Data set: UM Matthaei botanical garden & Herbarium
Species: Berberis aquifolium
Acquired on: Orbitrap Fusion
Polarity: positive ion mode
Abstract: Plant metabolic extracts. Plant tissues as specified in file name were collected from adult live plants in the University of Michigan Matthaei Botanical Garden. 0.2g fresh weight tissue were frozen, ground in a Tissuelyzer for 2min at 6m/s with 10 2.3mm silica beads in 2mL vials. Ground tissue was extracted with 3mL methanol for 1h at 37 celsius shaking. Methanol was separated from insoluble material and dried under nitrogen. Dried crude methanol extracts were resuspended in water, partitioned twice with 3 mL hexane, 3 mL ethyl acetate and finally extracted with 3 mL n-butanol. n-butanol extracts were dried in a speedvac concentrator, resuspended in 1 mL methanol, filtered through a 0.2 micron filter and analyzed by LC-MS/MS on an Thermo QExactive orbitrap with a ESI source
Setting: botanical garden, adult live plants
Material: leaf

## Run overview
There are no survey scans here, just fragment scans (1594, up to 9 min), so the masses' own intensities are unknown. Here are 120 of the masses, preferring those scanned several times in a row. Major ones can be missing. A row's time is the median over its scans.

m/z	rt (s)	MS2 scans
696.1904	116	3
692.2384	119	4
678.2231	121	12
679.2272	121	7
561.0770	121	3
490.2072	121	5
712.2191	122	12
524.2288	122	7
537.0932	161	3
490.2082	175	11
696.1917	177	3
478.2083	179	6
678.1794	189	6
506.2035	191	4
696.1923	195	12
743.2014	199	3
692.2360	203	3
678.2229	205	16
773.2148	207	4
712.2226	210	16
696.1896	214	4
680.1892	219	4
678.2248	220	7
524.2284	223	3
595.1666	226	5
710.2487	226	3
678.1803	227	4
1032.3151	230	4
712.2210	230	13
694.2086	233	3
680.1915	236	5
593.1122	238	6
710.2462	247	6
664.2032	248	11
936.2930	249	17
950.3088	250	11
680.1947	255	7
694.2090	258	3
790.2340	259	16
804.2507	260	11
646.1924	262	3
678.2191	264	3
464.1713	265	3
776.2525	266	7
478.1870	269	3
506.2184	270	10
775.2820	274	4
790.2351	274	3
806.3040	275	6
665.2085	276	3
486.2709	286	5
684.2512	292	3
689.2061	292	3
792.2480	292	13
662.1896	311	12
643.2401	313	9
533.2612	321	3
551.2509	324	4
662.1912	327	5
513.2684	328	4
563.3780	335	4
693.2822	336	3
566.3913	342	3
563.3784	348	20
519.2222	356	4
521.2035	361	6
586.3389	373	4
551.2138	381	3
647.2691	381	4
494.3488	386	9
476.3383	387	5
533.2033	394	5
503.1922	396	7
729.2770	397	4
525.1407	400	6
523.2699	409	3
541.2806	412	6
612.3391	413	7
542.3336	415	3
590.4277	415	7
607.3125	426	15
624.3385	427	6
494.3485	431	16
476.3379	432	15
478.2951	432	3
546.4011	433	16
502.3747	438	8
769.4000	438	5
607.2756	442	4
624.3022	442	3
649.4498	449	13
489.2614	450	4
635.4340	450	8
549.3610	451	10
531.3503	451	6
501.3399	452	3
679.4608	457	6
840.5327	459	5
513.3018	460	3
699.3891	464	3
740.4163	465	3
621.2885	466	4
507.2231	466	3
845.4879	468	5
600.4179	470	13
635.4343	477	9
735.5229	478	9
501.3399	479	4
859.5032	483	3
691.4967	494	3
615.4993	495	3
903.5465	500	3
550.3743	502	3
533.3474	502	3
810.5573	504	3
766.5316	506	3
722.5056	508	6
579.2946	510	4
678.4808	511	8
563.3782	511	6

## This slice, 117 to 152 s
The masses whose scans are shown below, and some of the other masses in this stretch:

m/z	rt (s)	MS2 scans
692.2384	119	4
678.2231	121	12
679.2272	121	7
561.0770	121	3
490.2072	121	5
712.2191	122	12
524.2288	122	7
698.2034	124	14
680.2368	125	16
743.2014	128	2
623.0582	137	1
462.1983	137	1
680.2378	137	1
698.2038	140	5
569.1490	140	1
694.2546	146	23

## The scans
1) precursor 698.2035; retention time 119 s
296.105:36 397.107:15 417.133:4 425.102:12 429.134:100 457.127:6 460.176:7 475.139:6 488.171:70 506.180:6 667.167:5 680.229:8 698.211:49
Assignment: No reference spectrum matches. Formula candidates: C41H32NO10+ 0.33.

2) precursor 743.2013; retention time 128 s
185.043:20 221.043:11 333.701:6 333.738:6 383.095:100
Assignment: Ion formula probably C30H40NaO20+. Estimated probability 0.90.

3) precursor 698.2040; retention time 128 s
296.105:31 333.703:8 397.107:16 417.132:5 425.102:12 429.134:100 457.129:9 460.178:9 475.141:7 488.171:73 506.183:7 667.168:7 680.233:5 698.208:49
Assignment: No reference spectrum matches. Formula candidates: C41H32NO10+ 0.22; C32H37NNaO15+ 0.12.

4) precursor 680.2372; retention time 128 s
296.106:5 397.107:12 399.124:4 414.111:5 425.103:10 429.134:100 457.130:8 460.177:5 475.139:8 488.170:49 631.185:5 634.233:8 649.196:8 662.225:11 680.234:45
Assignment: Formula only (level 4): C30H35F2N5O11, [M+H]+.

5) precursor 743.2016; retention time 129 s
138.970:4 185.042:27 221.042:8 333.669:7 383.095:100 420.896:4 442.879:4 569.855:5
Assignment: The ion is C30H40NaO20+. A better scan would help confirm this. Estimated probability 0.95.

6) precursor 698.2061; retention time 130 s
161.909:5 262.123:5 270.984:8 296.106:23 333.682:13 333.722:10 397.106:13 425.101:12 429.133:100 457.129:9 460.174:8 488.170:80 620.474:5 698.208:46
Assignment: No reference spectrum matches. Formula candidates: C27H41NO18P+ 0.30; C34H36NO15+ 0.12.

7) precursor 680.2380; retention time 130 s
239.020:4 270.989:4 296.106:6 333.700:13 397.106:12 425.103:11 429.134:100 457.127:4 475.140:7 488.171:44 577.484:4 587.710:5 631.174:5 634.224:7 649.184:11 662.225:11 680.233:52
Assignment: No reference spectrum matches. Formula candidates: C41H34N3O7+ 0.12.

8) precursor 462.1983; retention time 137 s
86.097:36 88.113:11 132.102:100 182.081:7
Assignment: Ion formula probably C20H32NO11+. Estimated probability 0.57.

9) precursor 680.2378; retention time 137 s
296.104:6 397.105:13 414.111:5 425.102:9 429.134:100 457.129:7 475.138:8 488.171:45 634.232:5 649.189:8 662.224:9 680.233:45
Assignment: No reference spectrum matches. Formula candidates: C41H34N3O7+ 0.16.

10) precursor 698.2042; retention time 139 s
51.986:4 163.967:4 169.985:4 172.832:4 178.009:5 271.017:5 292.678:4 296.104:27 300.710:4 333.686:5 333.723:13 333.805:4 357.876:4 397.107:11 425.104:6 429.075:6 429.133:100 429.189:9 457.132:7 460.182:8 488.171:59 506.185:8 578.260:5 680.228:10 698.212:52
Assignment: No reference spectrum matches. Formula candidates: C32H37NNaO15+ 0.10.

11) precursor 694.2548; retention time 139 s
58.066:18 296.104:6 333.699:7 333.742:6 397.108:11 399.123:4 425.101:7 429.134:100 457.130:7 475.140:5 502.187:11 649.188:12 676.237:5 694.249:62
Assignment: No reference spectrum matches. Formula candidates: C42H36N3O7+ 0.11. Small ions: 58.066 C3H8N+.

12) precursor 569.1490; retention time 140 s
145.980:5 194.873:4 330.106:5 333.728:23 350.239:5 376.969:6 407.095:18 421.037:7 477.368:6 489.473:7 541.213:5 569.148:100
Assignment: Ion formula probably C23H30NaO15+. Another ion of the same compound would help confirm this.

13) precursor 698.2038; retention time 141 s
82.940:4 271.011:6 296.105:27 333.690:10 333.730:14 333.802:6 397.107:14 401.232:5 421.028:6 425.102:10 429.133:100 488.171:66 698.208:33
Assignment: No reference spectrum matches. Formula candidates: C32H37NNaO15+ 0.18.

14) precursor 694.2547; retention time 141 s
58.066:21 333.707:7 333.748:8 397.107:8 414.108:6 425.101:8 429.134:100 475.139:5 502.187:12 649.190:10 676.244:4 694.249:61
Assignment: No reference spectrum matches. Formula candidates: C42H36N3O7+ 0.55. Top candidate: [M+H]+ of C42H35N3O7. Small ions: 58.066 C3H8N+.

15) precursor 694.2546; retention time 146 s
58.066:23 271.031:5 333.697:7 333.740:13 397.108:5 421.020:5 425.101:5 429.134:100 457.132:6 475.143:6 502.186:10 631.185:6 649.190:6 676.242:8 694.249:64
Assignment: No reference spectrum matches. Formula candidates: C42H36N3O7+ 0.21. Small ions: 58.066 C3H8N+.

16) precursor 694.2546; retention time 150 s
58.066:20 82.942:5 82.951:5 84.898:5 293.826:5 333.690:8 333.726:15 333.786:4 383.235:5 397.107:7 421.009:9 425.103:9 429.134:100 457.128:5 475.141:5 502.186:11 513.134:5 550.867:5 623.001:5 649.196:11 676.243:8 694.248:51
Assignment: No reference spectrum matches. Formula candidates: C42H36N3O7+ 0.20. Losses from the precursor: C2H7N to 649.196. Small ions: 58.066 C3H8N+.

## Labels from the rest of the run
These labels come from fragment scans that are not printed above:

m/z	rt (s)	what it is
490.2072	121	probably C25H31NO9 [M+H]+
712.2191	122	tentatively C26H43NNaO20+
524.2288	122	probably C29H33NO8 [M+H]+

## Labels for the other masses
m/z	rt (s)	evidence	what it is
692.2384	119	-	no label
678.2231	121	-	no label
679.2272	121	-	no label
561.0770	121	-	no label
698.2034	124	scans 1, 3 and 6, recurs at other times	no label (perhaps background, or a peak's tail)
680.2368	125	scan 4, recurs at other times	probably C30H35F2N5O11 [M+H]+ (perhaps background, or a peak's tail)
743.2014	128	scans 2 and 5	tentatively C30H40NaO20+
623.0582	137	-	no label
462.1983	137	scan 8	tentatively C20H32NO11+
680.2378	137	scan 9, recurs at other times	no label (perhaps background, or a peak's tail)
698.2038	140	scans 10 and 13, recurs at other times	no label (perhaps background, or a peak's tail)
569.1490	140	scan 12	tentatively C23H30NaO15+
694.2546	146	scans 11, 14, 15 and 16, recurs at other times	no label (perhaps background, or a peak's tail)